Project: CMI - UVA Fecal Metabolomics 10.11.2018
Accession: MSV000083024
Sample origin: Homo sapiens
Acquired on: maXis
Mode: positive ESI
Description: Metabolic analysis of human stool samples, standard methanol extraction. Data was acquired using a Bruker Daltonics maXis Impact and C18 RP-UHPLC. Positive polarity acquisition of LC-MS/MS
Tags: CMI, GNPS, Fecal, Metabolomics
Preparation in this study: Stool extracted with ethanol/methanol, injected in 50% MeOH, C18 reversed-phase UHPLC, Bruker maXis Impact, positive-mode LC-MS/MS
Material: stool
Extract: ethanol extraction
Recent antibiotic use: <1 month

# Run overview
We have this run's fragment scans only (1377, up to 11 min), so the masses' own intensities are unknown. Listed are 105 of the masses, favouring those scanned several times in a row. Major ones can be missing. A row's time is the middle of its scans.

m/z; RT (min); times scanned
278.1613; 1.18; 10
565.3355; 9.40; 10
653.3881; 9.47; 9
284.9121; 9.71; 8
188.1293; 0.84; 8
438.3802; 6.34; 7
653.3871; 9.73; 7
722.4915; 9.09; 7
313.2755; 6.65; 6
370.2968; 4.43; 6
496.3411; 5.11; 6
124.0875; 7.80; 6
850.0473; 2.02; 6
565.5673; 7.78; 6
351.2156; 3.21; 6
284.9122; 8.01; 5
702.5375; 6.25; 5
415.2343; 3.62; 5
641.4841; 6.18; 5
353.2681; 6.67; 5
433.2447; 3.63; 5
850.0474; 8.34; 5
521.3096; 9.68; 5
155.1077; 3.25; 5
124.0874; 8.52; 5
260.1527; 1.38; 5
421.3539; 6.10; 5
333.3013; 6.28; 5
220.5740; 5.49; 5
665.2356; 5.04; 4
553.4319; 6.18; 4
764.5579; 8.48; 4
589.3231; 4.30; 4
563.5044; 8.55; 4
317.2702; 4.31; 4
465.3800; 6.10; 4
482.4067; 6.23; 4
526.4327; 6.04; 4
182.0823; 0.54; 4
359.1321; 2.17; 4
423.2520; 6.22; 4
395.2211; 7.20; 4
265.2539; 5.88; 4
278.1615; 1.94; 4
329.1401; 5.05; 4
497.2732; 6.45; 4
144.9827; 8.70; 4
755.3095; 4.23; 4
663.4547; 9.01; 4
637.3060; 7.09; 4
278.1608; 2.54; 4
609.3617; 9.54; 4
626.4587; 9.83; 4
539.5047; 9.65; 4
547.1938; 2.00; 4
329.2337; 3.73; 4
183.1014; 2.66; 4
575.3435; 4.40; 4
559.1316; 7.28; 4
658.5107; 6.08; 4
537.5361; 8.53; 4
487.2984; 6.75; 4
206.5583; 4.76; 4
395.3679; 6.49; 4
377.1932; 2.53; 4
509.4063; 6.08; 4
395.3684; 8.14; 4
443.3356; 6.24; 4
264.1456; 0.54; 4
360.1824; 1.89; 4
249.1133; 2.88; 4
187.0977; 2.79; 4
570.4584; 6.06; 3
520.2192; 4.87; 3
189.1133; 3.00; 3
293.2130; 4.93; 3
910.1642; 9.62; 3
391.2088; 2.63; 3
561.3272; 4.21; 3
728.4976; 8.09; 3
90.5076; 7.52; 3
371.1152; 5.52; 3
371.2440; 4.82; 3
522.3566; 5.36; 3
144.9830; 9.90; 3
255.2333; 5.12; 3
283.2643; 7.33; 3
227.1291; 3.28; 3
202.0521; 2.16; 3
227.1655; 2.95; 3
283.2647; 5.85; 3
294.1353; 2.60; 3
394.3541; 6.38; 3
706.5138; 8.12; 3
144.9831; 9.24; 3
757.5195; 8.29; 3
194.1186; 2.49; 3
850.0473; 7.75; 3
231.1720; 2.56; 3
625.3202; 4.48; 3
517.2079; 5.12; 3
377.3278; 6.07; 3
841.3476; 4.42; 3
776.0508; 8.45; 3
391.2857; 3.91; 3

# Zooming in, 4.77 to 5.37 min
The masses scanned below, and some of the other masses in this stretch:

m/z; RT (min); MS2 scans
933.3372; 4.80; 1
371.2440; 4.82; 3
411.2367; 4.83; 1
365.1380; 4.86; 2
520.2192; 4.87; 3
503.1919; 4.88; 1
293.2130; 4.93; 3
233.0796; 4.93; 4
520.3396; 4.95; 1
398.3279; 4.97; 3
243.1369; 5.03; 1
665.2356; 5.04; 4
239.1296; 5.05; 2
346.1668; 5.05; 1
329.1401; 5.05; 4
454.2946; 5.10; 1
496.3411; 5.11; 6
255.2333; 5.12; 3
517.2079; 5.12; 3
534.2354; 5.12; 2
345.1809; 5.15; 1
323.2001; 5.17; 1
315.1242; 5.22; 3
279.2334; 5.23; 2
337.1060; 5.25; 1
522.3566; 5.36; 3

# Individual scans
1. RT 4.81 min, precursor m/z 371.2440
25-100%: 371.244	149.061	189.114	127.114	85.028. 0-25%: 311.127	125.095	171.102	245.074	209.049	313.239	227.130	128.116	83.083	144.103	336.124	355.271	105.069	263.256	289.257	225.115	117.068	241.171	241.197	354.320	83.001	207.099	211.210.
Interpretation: Best ion formula, uncertain: C20H35O6+. This scan alone may not settle the call. Estimated probability 0.78.
Fragment ions: 85.028 C4H5O2+; 127.114 C8H15O+; 149.061 C9H9O2+; 171.102 C9H15O3+; 189.114 C9H17O4+; 225.115 C12H17O4+; 227.130 C12H19O4+; 241.197 C18H25+; 313.239 C18H33O4+ (loss of C2H2O2); 371.244 C20H35O6+ (precursor)

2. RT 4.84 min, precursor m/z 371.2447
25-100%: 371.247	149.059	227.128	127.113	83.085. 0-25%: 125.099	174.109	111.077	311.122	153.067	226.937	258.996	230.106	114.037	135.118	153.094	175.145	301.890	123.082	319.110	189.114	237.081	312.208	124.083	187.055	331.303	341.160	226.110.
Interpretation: Best ion formula, uncertain: C20H35O6+. This scan alone may not settle the call.

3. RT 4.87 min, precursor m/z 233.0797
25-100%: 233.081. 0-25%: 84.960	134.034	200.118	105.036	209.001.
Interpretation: Best ion formula, uncertain: C11H14NaO4+. This scan alone may not settle the call.

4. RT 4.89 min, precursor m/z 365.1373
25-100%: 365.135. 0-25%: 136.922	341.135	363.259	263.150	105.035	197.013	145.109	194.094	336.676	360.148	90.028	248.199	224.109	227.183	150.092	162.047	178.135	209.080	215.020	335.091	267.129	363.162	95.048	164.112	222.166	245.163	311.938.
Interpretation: Best ion formula, uncertain: C20H22NaO5+. This scan alone may not settle the call.

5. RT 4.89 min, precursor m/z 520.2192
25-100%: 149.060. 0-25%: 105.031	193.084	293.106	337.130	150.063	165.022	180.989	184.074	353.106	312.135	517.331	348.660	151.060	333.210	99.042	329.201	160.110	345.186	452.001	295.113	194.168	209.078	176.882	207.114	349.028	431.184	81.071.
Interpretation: Ion C26H34NO10+, likely [M+NH4]+ of C26H30O10; structure open. Estimated probability 0.90. Likely class: Benzene and substituted derivatives.
Fragment ions: 149.060 C9H9O2+; 151.060 C5H11O5+; 293.106 C18H15NO3+•; 333.210 C20H29O4+; 337.130 C17H21O7+
Chance of each structure for C26H30O10 [M+NH4]+: O=C(CCC(=O)OCCOCCOC(=O)c1ccccc1)OCCOCCOC(=O)c1ccccc1 (in silico) 0.23; none of these 0.77

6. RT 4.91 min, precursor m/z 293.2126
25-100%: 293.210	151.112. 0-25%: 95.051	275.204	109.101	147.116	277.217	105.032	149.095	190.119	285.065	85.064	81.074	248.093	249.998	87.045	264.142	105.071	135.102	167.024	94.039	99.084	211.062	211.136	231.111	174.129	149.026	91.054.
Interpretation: Mass differences fit H2O to 275.204. Small ions: 135.102 C6H15O3+, 105.071 C8H9+, 95.051 C6H7O+, 87.045 C4H7O2+. Formula: undetermined. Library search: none.

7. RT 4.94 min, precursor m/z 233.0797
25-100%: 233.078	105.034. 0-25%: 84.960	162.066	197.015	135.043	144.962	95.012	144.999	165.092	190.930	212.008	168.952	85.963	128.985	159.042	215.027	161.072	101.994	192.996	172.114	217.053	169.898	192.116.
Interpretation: Best ion formula, uncertain: C11H14NaO4+. This scan alone may not settle the call.

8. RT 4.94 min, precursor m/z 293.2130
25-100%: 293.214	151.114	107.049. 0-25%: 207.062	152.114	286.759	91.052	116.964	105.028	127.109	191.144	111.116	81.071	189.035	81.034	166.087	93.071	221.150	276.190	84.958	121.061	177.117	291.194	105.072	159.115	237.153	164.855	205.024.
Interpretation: The ion is C18H29O3+. This scan alone may not settle the call. Estimated probability 0.94.
Fragment ions: 81.034 C5H5O+; 81.071 C6H9+; 93.071 C7H9+; 105.072 C8H9+; 107.049 C7H7O+; 151.114 C10H15O+; 191.144 C13H19O+; 293.214 C18H29O3+ (precursor)

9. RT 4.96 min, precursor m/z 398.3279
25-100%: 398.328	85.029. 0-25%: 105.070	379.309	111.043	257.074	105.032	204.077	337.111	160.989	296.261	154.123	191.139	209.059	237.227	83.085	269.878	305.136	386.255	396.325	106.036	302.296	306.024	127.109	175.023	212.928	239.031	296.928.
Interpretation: Best ion formula, uncertain: C23H44NO4+. Estimated probability 0.83. Likely class: Fatty Acyls.
Fragment ions: 85.029 C4H5O2+; 105.070 C8H9+; 154.123 C9H16NO+; 296.261 C18H34NO2+; 379.309 C23H41NO3+•; 398.328 C23H44NO4+ (precursor)

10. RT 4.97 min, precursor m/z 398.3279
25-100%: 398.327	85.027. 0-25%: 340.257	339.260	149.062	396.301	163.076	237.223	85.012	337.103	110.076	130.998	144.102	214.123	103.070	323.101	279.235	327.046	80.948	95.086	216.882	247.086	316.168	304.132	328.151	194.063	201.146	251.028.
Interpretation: The ion is C23H44NO4+. This scan alone may not settle the call.

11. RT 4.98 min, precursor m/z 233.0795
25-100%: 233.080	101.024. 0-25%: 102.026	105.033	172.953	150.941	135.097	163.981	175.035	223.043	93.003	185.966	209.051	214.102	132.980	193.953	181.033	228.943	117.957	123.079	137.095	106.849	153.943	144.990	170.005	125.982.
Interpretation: Best ion formula, uncertain: C11H14NaO4+. This scan alone may not settle the call.

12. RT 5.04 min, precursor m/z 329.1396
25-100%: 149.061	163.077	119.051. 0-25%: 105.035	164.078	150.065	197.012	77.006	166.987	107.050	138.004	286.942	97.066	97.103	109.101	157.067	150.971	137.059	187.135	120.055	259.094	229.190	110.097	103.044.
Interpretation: Ion C19H21O5+, likely [M+H]+ of C19H20O5; structure open. This scan alone may not settle the call. Estimated probability 0.74.
Fragment ions: 105.035 C7H5O+; 149.061 C9H9O2+; 163.077 C10H11O2+

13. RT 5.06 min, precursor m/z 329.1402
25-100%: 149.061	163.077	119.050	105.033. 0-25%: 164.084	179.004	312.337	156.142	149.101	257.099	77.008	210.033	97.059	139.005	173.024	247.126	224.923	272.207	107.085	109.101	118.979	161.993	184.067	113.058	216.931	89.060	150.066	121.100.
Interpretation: [M+H]+ of C19H20O5; best candidate, uncertain: 2-(2-benzoyloxyethoxy)ethyl 4-methylbenzoate, Cc1ccc(C(=O)OCCOCCOC(=O)c2ccccc2)cc1. Estimated probability 0.59.
Fragment ions: 105.033 C7H5O+; 119.050 C8H7O+; 149.061 C9H9O2+; 163.077 C10H11O2+; 257.099 C19H13O+
Chance of each structure for C19H20O5 [M+H]+: 2-(2-benzoyloxyethoxy)ethyl 4-methylbenzoate, Cc1ccc(C(=O)OCCOCCOC(=O)c2ccccc2)cc1 0.59; none of these 0.41

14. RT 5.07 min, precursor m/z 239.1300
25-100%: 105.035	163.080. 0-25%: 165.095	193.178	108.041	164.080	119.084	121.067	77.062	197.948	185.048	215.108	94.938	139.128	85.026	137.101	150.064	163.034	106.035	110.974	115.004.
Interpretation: The ion is C13H19O4+. This scan alone may not settle the call. Much of the strong signal is not assigned to this ion.

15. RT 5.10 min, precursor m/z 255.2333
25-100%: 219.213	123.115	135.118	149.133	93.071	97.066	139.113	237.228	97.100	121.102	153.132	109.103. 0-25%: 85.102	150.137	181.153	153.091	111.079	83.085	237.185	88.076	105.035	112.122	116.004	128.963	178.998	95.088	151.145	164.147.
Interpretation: The ion is C16H31O2+.

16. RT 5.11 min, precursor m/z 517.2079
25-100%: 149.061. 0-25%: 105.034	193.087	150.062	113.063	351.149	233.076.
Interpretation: Best ion formula, uncertain: C27H33O10+. This ion alone may not settle the call. Estimated probability 0.74.
Fragment ions: 105.034 C7H5O+; 149.061 C9H9O2+; 193.087 C11H13O3+

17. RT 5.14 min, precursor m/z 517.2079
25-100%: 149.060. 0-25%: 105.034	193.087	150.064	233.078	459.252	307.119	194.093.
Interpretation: Best ion formula, uncertain: C27H33O10+. Estimated probability 0.90. Likely class: Benzene and substituted derivatives.
Fragment ions: 105.034 C7H5O+; 149.060 C9H9O2+; 193.087 C11H13O3+
Chance of each structure for C27H32O10 [M+H]+: O=C(CCCC(=O)OCCOCCOC(=O)c1ccccc1)OCCOCCOC(=O)c1ccccc1 (in silico) 0.15; CC(C)(C(=O)OCCOCCOC(=O)c1ccccc1)C(=O)OCCOCCOC(=O)c1ccccc1 (in silico) 0.03; none of these 0.82

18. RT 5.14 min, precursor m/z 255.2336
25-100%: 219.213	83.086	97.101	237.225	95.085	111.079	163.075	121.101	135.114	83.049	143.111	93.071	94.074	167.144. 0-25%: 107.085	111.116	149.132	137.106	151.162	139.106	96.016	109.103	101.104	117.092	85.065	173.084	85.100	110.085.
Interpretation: The ion is C16H31O2+.

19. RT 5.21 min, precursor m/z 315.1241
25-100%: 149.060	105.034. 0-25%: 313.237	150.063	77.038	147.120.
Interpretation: [M+H]+ of C18H18O5, probably Diethylene glycol dibenzoate, O=C(OCCOCCOC(=O)c1ccccc1)c1ccccc1. This scan alone may not settle the call. Estimated probability 0.87.
Fragment ions: 77.038 C6H5+ phenyl; 105.034 C7H5O+ benzoyl; 149.060 C9H9O2+ (piece *CCOC(=O)c1ccccc1)
Chance of each structure for C18H18O5 [M+H]+: Diethylene glycol dibenzoate, O=C(OCCOCCOC(=O)c1ccccc1)c1ccccc1 0.87; none of these 0.13

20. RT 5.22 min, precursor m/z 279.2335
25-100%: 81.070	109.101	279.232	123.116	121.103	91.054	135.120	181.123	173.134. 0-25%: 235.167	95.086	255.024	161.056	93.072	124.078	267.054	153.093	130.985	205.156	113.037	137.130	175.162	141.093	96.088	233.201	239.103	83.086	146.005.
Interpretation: The ion is C18H31O2+.

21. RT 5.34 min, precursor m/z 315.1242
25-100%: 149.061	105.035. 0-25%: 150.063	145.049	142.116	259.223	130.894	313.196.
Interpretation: [M+H]+ of C18H18O5, probably Diethylene glycol dibenzoate, O=C(OCCOCCOC(=O)c1ccccc1)c1ccccc1. This scan alone may not settle the call. Estimated probability 0.87.
Fragment ions: 105.035 C7H5O+ benzoyl; 149.061 C9H9O2+ (piece *CCOC(=O)c1ccccc1)
Chance of each structure for C18H18O5 [M+H]+: Diethylene glycol dibenzoate, O=C(OCCOCCOC(=O)c1ccccc1)c1ccccc1 0.87; none of these 0.13

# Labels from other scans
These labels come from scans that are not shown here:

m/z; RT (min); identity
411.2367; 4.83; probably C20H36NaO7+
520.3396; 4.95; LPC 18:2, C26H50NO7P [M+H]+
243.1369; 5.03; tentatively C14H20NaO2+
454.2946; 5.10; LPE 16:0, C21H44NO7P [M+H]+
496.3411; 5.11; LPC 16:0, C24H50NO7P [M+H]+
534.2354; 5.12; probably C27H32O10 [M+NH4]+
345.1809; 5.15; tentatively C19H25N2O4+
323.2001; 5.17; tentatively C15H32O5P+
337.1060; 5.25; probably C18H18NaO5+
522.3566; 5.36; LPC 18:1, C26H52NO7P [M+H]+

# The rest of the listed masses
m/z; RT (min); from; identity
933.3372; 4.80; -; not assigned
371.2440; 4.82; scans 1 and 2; tentatively C20H35O6+
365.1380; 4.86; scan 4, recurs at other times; tentatively C20H22NaO5+ (perhaps background, or a peak's tail)
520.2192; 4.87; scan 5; probably C26H30O10 [M+NH4]+
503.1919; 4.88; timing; probably [M+H]+ of the molecule that gives 520.2192 (C26H30O10)
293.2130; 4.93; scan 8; probably C18H29O3+
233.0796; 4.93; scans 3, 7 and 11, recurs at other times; tentatively C11H14NaO4+ (perhaps background, or a peak's tail)
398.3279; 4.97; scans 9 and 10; tentatively C23H44NO4+
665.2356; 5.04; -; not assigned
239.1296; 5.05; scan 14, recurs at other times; probably C13H19O4+ (the spectrum may be mixed) (perhaps background, or a peak's tail)
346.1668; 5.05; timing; probably [M+NH4]+ of the molecule that gives 329.1401 (tentatively 2-(2-benzoyloxyethoxy)ethyl 4-methylbenzoate), usually a lab contaminant
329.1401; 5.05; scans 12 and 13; tentatively 2-(2-benzoyloxyethoxy)ethyl 4-methylbenzoate, C19H20O5 [M+H]+, usually a lab contaminant
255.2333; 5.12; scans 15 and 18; probably C16H31O2+
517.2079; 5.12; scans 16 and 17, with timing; probably [M+H]+ of the molecule that gives 534.2354 (C27H32O10)
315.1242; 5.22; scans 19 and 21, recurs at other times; likely Diethylene glycol dibenzoate, C18H18O5 [M+H]+, usually a lab contaminant (perhaps background, or a peak's tail)
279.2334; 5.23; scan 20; probably C18H31O2+

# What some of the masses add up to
- At 4.87 min, 2 masses probably come from one molecule, C26H30O10: 520.2192 [M+NH4]+ and 503.1919 [M+H]+.
- At 5.05 min, 2 masses probably come from one molecule, tentatively 2-(2-benzoyloxyethoxy)ethyl 4-methylbenzoate (C19H20O5), usually a lab contaminant: 329.1401 [M+H]+ and 346.1668 [M+NH4]+.
- At 5.12 min, 2 masses probably come from one molecule, C27H32O10: 534.2354 [M+NH4]+ and 517.2079 [M+H]+.